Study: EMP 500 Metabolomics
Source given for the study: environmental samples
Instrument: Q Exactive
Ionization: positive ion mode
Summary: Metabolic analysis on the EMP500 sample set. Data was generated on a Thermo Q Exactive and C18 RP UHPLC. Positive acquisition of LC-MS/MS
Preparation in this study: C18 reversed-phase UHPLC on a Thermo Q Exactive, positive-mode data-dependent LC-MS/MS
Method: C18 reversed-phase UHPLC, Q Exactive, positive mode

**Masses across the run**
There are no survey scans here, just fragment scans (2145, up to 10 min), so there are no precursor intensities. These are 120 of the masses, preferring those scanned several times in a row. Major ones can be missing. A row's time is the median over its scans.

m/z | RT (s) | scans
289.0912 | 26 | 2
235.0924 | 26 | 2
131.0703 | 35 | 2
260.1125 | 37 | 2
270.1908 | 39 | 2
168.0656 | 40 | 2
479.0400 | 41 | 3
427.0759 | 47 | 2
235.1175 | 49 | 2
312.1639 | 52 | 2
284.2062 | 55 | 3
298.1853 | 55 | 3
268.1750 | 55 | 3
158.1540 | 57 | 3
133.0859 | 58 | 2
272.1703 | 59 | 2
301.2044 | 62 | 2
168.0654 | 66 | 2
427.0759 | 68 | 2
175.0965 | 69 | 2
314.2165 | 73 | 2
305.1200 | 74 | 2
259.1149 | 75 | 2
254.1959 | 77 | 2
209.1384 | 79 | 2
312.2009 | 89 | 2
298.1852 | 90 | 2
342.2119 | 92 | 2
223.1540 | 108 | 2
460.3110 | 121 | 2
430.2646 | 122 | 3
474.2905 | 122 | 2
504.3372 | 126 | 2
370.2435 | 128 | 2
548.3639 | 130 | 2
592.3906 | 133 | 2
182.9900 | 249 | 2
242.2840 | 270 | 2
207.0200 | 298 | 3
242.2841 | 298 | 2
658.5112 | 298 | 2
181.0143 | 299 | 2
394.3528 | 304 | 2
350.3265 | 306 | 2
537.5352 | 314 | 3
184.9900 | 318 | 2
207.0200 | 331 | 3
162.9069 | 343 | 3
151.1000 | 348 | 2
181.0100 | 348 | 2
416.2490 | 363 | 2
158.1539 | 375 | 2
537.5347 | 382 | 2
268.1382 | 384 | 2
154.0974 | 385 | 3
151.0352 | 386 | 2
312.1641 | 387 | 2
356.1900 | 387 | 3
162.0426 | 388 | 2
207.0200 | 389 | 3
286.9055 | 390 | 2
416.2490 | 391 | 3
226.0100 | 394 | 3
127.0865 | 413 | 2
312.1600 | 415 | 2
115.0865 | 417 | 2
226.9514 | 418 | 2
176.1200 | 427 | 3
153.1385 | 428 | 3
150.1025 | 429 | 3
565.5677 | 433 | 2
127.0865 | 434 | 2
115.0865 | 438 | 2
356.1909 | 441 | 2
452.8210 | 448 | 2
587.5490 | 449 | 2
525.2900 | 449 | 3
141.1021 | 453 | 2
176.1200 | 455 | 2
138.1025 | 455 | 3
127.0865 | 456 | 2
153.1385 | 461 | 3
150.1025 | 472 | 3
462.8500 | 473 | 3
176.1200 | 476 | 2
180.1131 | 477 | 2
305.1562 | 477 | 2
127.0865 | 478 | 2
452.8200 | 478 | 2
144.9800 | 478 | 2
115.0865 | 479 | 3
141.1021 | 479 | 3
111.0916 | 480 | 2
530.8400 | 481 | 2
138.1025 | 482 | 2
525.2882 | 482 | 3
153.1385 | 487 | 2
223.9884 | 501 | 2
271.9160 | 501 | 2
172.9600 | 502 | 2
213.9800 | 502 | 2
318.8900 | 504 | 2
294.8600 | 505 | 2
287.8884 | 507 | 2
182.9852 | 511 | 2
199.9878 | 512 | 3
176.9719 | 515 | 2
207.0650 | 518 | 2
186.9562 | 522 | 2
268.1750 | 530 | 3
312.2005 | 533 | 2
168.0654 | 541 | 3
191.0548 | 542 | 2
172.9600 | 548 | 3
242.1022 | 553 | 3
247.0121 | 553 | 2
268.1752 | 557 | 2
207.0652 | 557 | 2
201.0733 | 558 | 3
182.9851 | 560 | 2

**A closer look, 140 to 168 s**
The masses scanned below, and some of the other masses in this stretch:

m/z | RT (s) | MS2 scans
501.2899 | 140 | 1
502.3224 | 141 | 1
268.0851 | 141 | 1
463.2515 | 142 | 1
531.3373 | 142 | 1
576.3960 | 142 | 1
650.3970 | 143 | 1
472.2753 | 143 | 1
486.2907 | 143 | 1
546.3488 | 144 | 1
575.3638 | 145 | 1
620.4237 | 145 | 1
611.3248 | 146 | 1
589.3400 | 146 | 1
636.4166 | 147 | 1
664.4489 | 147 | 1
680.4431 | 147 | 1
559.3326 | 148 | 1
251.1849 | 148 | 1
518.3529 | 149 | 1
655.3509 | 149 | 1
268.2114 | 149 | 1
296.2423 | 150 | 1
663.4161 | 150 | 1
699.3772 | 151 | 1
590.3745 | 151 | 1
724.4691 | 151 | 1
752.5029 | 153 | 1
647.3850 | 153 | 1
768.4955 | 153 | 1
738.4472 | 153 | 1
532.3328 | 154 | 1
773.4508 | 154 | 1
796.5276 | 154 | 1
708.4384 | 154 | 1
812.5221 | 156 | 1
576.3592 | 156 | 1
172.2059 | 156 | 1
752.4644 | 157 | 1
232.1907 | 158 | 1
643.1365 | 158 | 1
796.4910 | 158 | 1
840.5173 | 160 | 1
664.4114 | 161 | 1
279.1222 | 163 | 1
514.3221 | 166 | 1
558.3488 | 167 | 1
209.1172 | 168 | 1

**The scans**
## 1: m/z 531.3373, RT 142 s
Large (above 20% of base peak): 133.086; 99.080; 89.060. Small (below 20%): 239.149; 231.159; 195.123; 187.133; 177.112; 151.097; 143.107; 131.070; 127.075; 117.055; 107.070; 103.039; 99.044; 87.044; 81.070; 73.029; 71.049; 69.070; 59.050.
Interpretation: Composition C24H51O12+; not identified further. (p = 0.98). Class: Organooxygen compounds.
Fragment ions: m/z 73.029 C3H5O2+; m/z 81.070 C6H9+; m/z 87.044 C4H7O2+; m/z 89.060 C4H9O2+; m/z 99.044 C5H7O2+; m/z 99.080 C6H11O+; m/z 143.107 C8H15O2+; m/z 177.112 C8H17O4+; m/z 187.133 C10H19O3+

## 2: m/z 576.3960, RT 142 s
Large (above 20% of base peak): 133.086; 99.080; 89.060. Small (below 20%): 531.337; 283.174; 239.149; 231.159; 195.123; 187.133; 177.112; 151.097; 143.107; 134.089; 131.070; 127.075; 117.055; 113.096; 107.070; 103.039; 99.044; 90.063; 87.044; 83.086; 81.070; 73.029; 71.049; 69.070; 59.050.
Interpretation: Best ion formula, uncertain: C26H58NO12+. (p = 0.56).
Ranked candidates for C26H54O12 [M+NH4]+: 0.22 CCCCOCCOCCOCCOCCOCCOCCOCCOCCOCCOCCOCCO; 0.78 none of these
Fragment ions: m/z 73.029 C3H5O2+; m/z 81.070 C6H9+; m/z 87.044 C4H7O2+; m/z 89.060 C4H9O2+; m/z 99.044 C5H7O2+; m/z 99.080 C6H11O+; m/z 131.070 C6H11O3+; m/z 143.107 C8H15O2+; m/z 177.112 C8H17O4+; m/z 187.133 C10H19O3+; m/z 531.337 C24H51O12+ (loss of C2H7N)

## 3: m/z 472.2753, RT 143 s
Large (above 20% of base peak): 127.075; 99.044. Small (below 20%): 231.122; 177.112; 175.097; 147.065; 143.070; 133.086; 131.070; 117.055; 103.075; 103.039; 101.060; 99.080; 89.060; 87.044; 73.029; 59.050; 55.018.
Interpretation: Best ion formula, uncertain: C20H42NO11+. (p = 0.60).
Ranked candidates for C20H38O11 [M+NH4]+: 0.14 Methyl cellulose, COCC1OC(OC2C(COC)OC(OC)C(OC)C2OC)C(OC)C(OC)C1OC; 0.07 COCC1OC(OC2(COC)OC(COC)C(OC)C2OC)C(OC)C(OC)C1OC; 0.06 COCC(=O)C(OC)C(OC)C(COC)OC1OC(COC)C(OC)C(OC)C1OC; 0.05 CCCCCCCCOC1OC(CO)C(OC2OC(CO)C(O)C(O)C2O)C(O)C1O; 0.05 COC(=O)CCOCCOCCOCCOCCOCCOCCOCCC(=O)OC; 0.63 none of these
Fragment ions: m/z 73.029 C3H5O2+; m/z 87.044 C4H7O2+; m/z 89.060 C4H9O2+; m/z 99.044 C5H7O2+; m/z 103.039 C4H7O3+; m/z 127.075 C7H11O2+; m/z 131.070 C6H11O3+

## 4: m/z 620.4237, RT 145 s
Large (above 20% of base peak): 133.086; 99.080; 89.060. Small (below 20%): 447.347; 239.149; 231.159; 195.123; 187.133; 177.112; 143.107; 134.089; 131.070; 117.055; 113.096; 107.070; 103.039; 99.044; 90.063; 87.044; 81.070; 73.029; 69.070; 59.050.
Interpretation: C28H62NO13+; most likely C28H58O13 as [M+NH4]+. No structure assigned. (p = 0.94). Class: Organooxygen compounds.
Ranked candidates for C28H58O13 [M+NH4]+: 0.10 CCCCOCCOCCOCCOCCOCCOCCOCCOCCOCCOCCOCCOCCO; 0.04 OCCOCCOCCOCCOCCOCCCCOCCCCOCCOCCOCCOCCOCCO; 0.86 none of these
Fragment ions: m/z 73.029 C3H5O2+; m/z 81.070 C6H9+; m/z 87.044 C4H7O2+; m/z 89.060 C4H9O2+; m/z 99.044 C5H7O2+; m/z 99.080 C6H11O+; m/z 143.107 C8H15O2+; m/z 177.112 C8H17O4+

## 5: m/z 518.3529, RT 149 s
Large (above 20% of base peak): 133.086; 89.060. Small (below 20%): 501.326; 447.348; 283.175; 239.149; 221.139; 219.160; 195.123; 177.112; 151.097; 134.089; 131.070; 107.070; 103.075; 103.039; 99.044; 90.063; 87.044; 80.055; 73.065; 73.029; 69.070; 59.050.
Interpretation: Level 3: related to the [M+NH4]+ ion of undecaethylene glycol, OCCOCCOCCOCCOCCOCCOCCOCCOCCOCCOCCO, with +CH2 -O (-1.9793 Da). Formula C23H48O11, [M+NH4]+. The formula is firmer than the structure.
Fragment ions: m/z 73.065 C4H9O+; m/z 87.044 C4H7O2+; m/z 89.060 C4H9O2+; m/z 131.070 C6H11O3+; m/z 177.112 C8H17O4+; m/z 219.160 C11H23O4+; m/z 221.139 C10H21O5+; m/z 501.326 C23H49O11+ (loss of NH3)

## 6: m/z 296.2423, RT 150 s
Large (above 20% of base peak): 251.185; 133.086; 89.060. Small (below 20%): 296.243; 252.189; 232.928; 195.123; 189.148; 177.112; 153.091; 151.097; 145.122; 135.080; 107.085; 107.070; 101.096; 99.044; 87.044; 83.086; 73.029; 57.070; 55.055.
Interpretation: C14H34NO5+; most likely C14H30O5 as [M+NH4]+. No structure assigned. (p = 0.97).
Ranked candidates for C14H30O5 [M+NH4]+: 0.36 1-[2-[2-[2-(2-ethoxyethoxy)ethoxy]ethoxy]ethoxy]butane, CCCCOCCOCCOCCOCCOCC; 0.64 none of these
Fragment ions: m/z 57.070 C4H9+; m/z 73.029 C3H5O2+; m/z 87.044 C4H7O2+; m/z 89.060 C4H9O2+; m/z 101.096 C6H13O+; m/z 135.080 C9H11O+; m/z 145.122 C8H17O2+; m/z 195.123 C8H19O5+; m/z 251.185 C12H27O5+ (loss of C2H7N); m/z 296.243 precursor

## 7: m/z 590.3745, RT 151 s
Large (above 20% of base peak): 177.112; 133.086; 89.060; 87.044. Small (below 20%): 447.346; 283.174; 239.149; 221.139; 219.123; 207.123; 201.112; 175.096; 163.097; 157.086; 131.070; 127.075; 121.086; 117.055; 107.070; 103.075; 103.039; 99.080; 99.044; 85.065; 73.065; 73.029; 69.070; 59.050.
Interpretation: C26H56NO13+; most likely C26H52O13 as [M+NH4]+. No structure assigned. (p = 0.97).
Fragment ions: m/z 59.050 C3H7O+; m/z 73.029 C3H5O2+; m/z 87.044 C4H7O2+; m/z 89.060 C4H9O2+; m/z 99.044 C5H7O2+; m/z 99.080 C6H11O+; m/z 103.039 C4H7O3+; m/z 103.075 C5H11O2+; m/z 127.075 C7H11O2+; m/z 131.070 C6H11O3+; m/z 157.086 C8H13O3+; m/z 175.096 C8H15O4+; m/z 177.112 C8H17O4+

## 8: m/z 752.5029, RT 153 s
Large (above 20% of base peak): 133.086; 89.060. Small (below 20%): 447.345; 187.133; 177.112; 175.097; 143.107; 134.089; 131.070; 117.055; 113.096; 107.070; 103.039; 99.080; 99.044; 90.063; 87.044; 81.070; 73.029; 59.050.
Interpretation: Best ion formula, uncertain: C34H74NO16+. (p = 0.61).
Ranked candidates for C34H70O16 [M+NH4]+: 0.05 CCCCOCCOCCOCCOCCOCCOCCOCCOCCOCCOCCOCCOCCOCCOCCOCCO; 0.05 OCCOCCOCCOCCOCCOCCOCCOCCCCCCOCCOCCOCCOCCOCCOCCOCCO (in silico); 0.90 none of these
Fragment ions: m/z 73.029 C3H5O2+; m/z 81.070 C6H9+; m/z 87.044 C4H7O2+; m/z 89.060 C4H9O2+; m/z 99.044 C5H7O2+; m/z 99.080 C6H11O+; m/z 117.055 C5H9O3+; m/z 131.070 C6H11O3+; m/z 143.107 C8H15O2+; m/z 177.112 C8H17O4+

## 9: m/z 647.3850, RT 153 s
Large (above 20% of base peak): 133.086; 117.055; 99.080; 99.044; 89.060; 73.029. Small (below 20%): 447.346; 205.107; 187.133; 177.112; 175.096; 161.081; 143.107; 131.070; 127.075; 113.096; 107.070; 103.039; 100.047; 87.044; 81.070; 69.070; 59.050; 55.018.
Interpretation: Best ion formula, uncertain: C29H59O15+. Another ion of the same compound would help confirm this. (p = 0.59).
Fragment ions: m/z 55.018 C3H3O+; m/z 73.029 C3H5O2+; m/z 81.070 C6H9+; m/z 87.044 C4H7O2+; m/z 89.060 C4H9O2+; m/z 99.044 C5H7O2+; m/z 99.080 C6H11O+; m/z 117.055 C5H9O3+; m/z 143.107 C8H15O2+; m/z 161.081 C7H13O4+; m/z 177.112 C8H17O4+; m/z 447.346 C28H47O4+

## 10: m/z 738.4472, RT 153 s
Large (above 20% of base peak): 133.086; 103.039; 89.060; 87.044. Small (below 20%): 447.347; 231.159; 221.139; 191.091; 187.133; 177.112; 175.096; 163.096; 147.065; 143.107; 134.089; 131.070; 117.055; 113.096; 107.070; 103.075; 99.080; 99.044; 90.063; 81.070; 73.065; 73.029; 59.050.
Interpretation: C32H68NO17+; most likely C32H64O17 as [M+NH4]+. No structure assigned. (p = 0.84).
Ranked candidates for C32H64O17 [M+NH4]+: 0.07 CC(C)(C)OC(=O)COCCOCCOCCOCCOCCOCCOCCOCCOCCOCCOCCOCCOCCOO (in silico); 0.04 CC(=O)OCCOCCOCCOCCOCCOCCOCCOCCOCCOCCOCCOCCOCCOCCOCCO; 0.89 none of these
Fragment ions: m/z 73.029 C3H5O2+; m/z 81.070 C6H9+; m/z 87.044 C4H7O2+; m/z 89.060 C4H9O2+; m/z 99.044 C5H7O2+; m/z 99.080 C6H11O+; m/z 103.039 C4H7O3+; m/z 131.070 C6H11O3+; m/z 143.107 C8H15O2+; m/z 147.065 C6H11O4+; m/z 177.112 C8H17O4+; m/z 187.133 C10H19O3+

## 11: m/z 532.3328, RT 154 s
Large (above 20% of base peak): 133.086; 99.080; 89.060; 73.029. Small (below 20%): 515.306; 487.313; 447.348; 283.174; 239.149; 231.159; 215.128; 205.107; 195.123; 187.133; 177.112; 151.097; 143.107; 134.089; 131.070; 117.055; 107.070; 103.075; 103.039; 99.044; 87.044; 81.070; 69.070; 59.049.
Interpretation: Best ion formula, uncertain: C23H50NO12+. (p = 0.59).
Ranked candidates for C23H46O12 [M+NH4]+: 0.18 CCOC(=O)CCOCCOCCOCCOCCOCCOCCOCCOCCOCCO; 0.17 OCCOCCOCCOCCOCCOCCOCCOCCOCCOCCOCC1CO1; 0.04 O=CCCOCCOCCOCCOCCOCCOCCOCCOCCOCCOCCO (in silico); 0.61 none of these
Fragment ions: m/z 73.029 C3H5O2+; m/z 81.070 C6H9+; m/z 87.044 C4H7O2+; m/z 89.060 C4H9O2+; m/z 99.044 C5H7O2+; m/z 99.080 C6H11O+; m/z 117.055 C5H9O3+; m/z 131.070 C6H11O3+; m/z 143.107 C8H15O2+; m/z 177.112 C8H17O4+; m/z 187.133 C10H19O3+; m/z 239.149 C10H23O6+; m/z 487.313 C22H47O11+ (loss of CH3NO); m/z 515.306 C23H47O12+ (loss of NH3)

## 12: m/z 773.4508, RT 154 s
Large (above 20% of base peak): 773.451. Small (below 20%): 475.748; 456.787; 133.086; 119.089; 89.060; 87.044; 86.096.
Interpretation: Small ions: 89.060 C4H9O2+, 87.044 C4H7O2+, 86.096 C5H12N+. No confident formula. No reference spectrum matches.

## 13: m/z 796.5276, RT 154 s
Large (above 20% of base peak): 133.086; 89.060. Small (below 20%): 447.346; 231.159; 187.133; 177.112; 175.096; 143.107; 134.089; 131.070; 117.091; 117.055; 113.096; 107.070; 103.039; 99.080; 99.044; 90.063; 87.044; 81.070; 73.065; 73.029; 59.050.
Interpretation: Best ion formula, uncertain: C36H78NO17+. (p = 0.59).
Fragment ions: m/z 81.070 C6H9+; m/z 87.044 C4H7O2+; m/z 89.060 C4H9O2+; m/z 99.044 C5H7O2+; m/z 99.080 C6H11O+; m/z 131.070 C6H11O3+; m/z 143.107 C8H15O2+; m/z 177.112 C8H17O4+

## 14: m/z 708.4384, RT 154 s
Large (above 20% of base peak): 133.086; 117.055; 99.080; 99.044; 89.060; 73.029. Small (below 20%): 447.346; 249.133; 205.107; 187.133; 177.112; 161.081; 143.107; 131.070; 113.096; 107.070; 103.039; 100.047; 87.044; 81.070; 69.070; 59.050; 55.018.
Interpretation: C31H66NO16+; most likely C31H62O16 as [M+NH4]+. No structure assigned. (p = 0.87).
Fragment ions: m/z 55.018 C3H3O+; m/z 73.029 C3H5O2+; m/z 81.070 C6H9+; m/z 87.044 C4H7O2+; m/z 89.060 C4H9O2+; m/z 99.044 C5H7O2+; m/z 99.080 C6H11O+; m/z 117.055 C5H9O3+; m/z 143.107 C8H15O2+; m/z 161.081 C7H13O4+; m/z 177.112 C8H17O4+; m/z 205.107 C9H17O5+

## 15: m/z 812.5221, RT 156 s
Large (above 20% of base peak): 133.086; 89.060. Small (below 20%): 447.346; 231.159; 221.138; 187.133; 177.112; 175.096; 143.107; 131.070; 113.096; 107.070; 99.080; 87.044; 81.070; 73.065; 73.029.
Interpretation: C36H78NO18+; most likely C36H74O18 as [M+NH4]+. No structure assigned. (p = 0.91). Class: Organooxygen compounds.
Fragment ions: m/z 81.070 C6H9+; m/z 87.044 C4H7O2+; m/z 89.060 C4H9O2+; m/z 99.080 C6H11O+; m/z 113.096 C7H13O+; m/z 131.070 C6H11O3+; m/z 143.107 C8H15O2+; m/z 177.112 C8H17O4+

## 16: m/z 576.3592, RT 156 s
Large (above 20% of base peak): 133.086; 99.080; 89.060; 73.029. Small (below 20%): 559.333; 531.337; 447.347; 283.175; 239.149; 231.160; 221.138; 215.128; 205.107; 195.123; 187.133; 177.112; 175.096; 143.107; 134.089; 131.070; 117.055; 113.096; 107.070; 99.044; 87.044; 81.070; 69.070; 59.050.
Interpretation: C25H54NO13+; most likely C25H50O13 as [M+NH4]+. No structure assigned. (p = 0.95).
Fragment ions: m/z 73.029 C3H5O2+; m/z 81.070 C6H9+; m/z 87.044 C4H7O2+; m/z 89.060 C4H9O2+; m/z 99.080 C6H11O+; m/z 117.055 C5H9O3+; m/z 143.107 C8H15O2+; m/z 177.112 C8H17O4+; m/z 559.333 C25H51O13+ (loss of NH3)

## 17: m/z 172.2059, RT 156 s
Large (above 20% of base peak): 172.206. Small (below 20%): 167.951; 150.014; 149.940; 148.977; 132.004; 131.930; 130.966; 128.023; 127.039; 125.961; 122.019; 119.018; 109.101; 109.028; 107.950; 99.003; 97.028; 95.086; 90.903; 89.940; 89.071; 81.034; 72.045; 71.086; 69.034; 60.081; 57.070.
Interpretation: Composition C11H26N+; not identified further.

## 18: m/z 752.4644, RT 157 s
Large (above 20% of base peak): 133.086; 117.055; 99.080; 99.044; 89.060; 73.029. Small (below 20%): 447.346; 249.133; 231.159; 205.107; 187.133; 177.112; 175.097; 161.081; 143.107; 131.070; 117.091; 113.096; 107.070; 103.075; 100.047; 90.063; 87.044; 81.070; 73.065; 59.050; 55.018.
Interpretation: C33H70NO17+; most likely C33H66O17 as [M+NH4]+. No structure assigned. (p = 0.87).
Fragment ions: m/z 55.018 C3H3O+; m/z 73.029 C3H5O2+; m/z 81.070 C6H9+; m/z 87.044 C4H7O2+; m/z 89.060 C4H9O2+; m/z 99.044 C5H7O2+; m/z 99.080 C6H11O+; m/z 113.096 C7H13O+; m/z 117.055 C5H9O3+; m/z 131.070 C6H11O3+; m/z 143.107 C8H15O2+; m/z 161.081 C7H13O4+; m/z 177.112 C8H17O4+; m/z 187.133 C10H19O3+; m/z 205.107 C9H17O5+

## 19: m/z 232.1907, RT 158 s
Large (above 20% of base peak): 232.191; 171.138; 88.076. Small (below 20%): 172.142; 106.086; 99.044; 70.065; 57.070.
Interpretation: Level 3: related to the [M+H]+ ion of Lauryl diethanolamide, CCCCCCCCCCCC(=O)N(CCO)CCO, with -C4H8 (-56.0626 Da). Formula C12H25NO3, [M+H]+. Likely change: C4H8 fewer (shorter chain). Treat the relationship as a lead only.
Fragment ions: m/z 57.070 C4H9+; m/z 70.065 C4H8N+; m/z 88.076 C4H10NO+; m/z 106.086 C4H12NO2+; m/z 171.138 C10H19O2+ (loss of C2H7NO); m/z 232.191 precursor

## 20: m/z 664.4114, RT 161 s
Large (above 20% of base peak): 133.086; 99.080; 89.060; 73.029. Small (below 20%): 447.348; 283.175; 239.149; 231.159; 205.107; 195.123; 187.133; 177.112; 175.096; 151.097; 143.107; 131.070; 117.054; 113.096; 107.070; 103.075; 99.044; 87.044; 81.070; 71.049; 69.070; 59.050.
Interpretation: C29H62NO15+; most likely C29H58O15 as [M+NH4]+. No structure assigned. (p = 0.94).
Ranked candidates for C29H58O15 [M+NH4]+: 0.14 CCOC(=O)CCOCCOCCOCCOCCOCCOCCOCCOCCOCCOCCOCCOCCO; 0.07 CC1(C)OCC(COCOCCOCCOCCOCCOCCOCCOCCOCCOCCOCCOCCO)O1; 0.04 OCCOCCOCCOCCOCCOCCOCCOCCOCCOCCOCCOCCOCCOCC1CO1; 0.75 none of these
Fragment ions: m/z 73.029 C3H5O2+; m/z 81.070 C6H9+; m/z 87.044 C4H7O2+; m/z 89.060 C4H9O2+; m/z 99.044 C5H7O2+; m/z 99.080 C6H11O+; m/z 117.054 C5H9O3+; m/z 131.070 C6H11O3+; m/z 143.107 C8H15O2+; m/z 177.112 C8H17O4+; m/z 187.133 C10H19O3+; m/z 205.107 C9H17O5+

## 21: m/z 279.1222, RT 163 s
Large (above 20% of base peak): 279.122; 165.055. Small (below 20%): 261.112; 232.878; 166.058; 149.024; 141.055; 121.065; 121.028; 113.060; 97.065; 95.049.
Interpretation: Composition C15H19O5+; not identified further. (p = 1.00).
Fragment ions: m/z 121.028 C7H5O2+; m/z 121.065 C8H9O+; m/z 165.055 C9H9O3+; m/z 279.122 precursor

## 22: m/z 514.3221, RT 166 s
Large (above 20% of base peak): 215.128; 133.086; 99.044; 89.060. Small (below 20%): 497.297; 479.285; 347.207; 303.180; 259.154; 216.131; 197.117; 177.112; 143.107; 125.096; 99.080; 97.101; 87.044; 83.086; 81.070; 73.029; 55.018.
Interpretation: C23H48NO11+; most likely C23H44O11 as [M+NH4]+. No structure assigned. (p = 0.96).
Fragment ions: m/z 81.070 C6H9+; m/z 87.044 C4H7O2+; m/z 89.060 C4H9O2+; m/z 97.101 C7H13+; m/z 99.044 C5H7O2+; m/z 99.080 C6H11O+; m/z 125.096 C8H13O+; m/z 177.112 C8H17O4+; m/z 215.128 C11H19O4+; m/z 259.154 C13H23O5+

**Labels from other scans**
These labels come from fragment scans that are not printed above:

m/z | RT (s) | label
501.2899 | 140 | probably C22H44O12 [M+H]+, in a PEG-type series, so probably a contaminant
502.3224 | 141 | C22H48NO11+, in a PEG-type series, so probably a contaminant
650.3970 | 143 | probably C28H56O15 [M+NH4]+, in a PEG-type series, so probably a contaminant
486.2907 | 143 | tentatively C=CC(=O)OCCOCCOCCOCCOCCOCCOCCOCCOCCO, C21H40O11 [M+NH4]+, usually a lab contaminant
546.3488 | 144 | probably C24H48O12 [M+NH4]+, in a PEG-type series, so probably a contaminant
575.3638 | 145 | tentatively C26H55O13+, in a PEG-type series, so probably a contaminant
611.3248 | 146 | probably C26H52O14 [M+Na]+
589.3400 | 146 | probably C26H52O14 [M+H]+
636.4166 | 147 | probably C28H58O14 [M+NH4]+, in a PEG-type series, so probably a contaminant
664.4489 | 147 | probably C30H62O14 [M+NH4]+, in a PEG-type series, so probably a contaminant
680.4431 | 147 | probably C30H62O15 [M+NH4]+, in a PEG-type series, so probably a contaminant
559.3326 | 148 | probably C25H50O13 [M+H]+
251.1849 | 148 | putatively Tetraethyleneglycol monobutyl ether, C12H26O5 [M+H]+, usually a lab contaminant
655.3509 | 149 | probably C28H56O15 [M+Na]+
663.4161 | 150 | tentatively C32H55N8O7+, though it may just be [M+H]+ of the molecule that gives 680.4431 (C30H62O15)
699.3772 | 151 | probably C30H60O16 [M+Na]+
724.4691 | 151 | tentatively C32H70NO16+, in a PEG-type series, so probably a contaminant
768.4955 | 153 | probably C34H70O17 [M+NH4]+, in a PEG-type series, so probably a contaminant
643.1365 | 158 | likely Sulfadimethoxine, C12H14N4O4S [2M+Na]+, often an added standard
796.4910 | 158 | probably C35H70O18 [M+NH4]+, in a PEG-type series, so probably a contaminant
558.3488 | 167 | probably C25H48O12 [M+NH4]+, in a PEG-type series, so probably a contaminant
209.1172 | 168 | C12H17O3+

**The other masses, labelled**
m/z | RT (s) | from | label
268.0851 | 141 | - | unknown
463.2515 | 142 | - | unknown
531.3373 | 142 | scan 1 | C24H51O12+, in a PEG-type series, so probably a contaminant
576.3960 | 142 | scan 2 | tentatively C26H58NO12+, in a PEG-type series, so probably a contaminant
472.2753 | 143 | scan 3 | tentatively C20H42NO11+, in a PEG-type series, so probably a contaminant
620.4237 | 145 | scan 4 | probably C28H58O13 [M+NH4]+, in a PEG-type series, so probably a contaminant
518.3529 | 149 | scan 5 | probably C23H48O11 [M+NH4]+
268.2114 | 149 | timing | probably [M+NH4]+ of the molecule that gives 251.1849 (putatively Tetraethyleneglycol monobutyl ether), usually a lab contaminant
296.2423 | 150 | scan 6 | probably C14H30O5 [M+NH4]+
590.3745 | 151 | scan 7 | probably C26H52O13 [M+NH4]+, in a PEG-type series, so probably a contaminant
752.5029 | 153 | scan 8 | tentatively C34H74NO16+
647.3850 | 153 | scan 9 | tentatively C29H59O15+
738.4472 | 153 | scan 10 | probably C32H64O17 [M+NH4]+, in a PEG-type series, so probably a contaminant
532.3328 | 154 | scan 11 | tentatively C23H50NO12+
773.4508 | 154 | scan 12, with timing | probably [M+Na]+ of the molecule that gives 768.4955 (C34H70O17), in a PEG-type series, so probably a contaminant
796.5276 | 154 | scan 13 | tentatively C36H78NO17+
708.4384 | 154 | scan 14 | probably C31H62O16 [M+NH4]+, in a PEG-type series, so probably a contaminant
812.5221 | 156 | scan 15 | probably C36H74O18 [M+NH4]+, in a PEG-type series, so probably a contaminant
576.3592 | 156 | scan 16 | probably C25H50O13 [M+NH4]+
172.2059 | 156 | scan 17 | probably C11H26N+
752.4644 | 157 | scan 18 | probably C33H66O17 [M+NH4]+, in a PEG-type series, so probably a contaminant
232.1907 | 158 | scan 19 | probably C12H25NO3 [M+H]+
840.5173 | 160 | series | likely a PEG-type polymer or detergent, one of a series with steps of C2H4O
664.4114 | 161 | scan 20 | probably C29H58O15 [M+NH4]+, in a PEG-type series, so probably a contaminant
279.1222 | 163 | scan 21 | C15H19O5+
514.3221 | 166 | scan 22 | probably C23H44O11 [M+NH4]+, in a PEG-type series, so probably a contaminant

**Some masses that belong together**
- At 148 s, 2 masses probably come from one molecule, putatively Tetraethyleneglycol monobutyl ether (C12H26O5), usually a lab contaminant: 251.1849 [M+H]+ and 268.2114 [M+NH4]+.
- At 153 s, 2 masses probably come from one molecule, C34H70O17, in a PEG-type series, so probably a contaminant: 768.4955 [M+NH4]+ and 773.4508 [M+Na]+.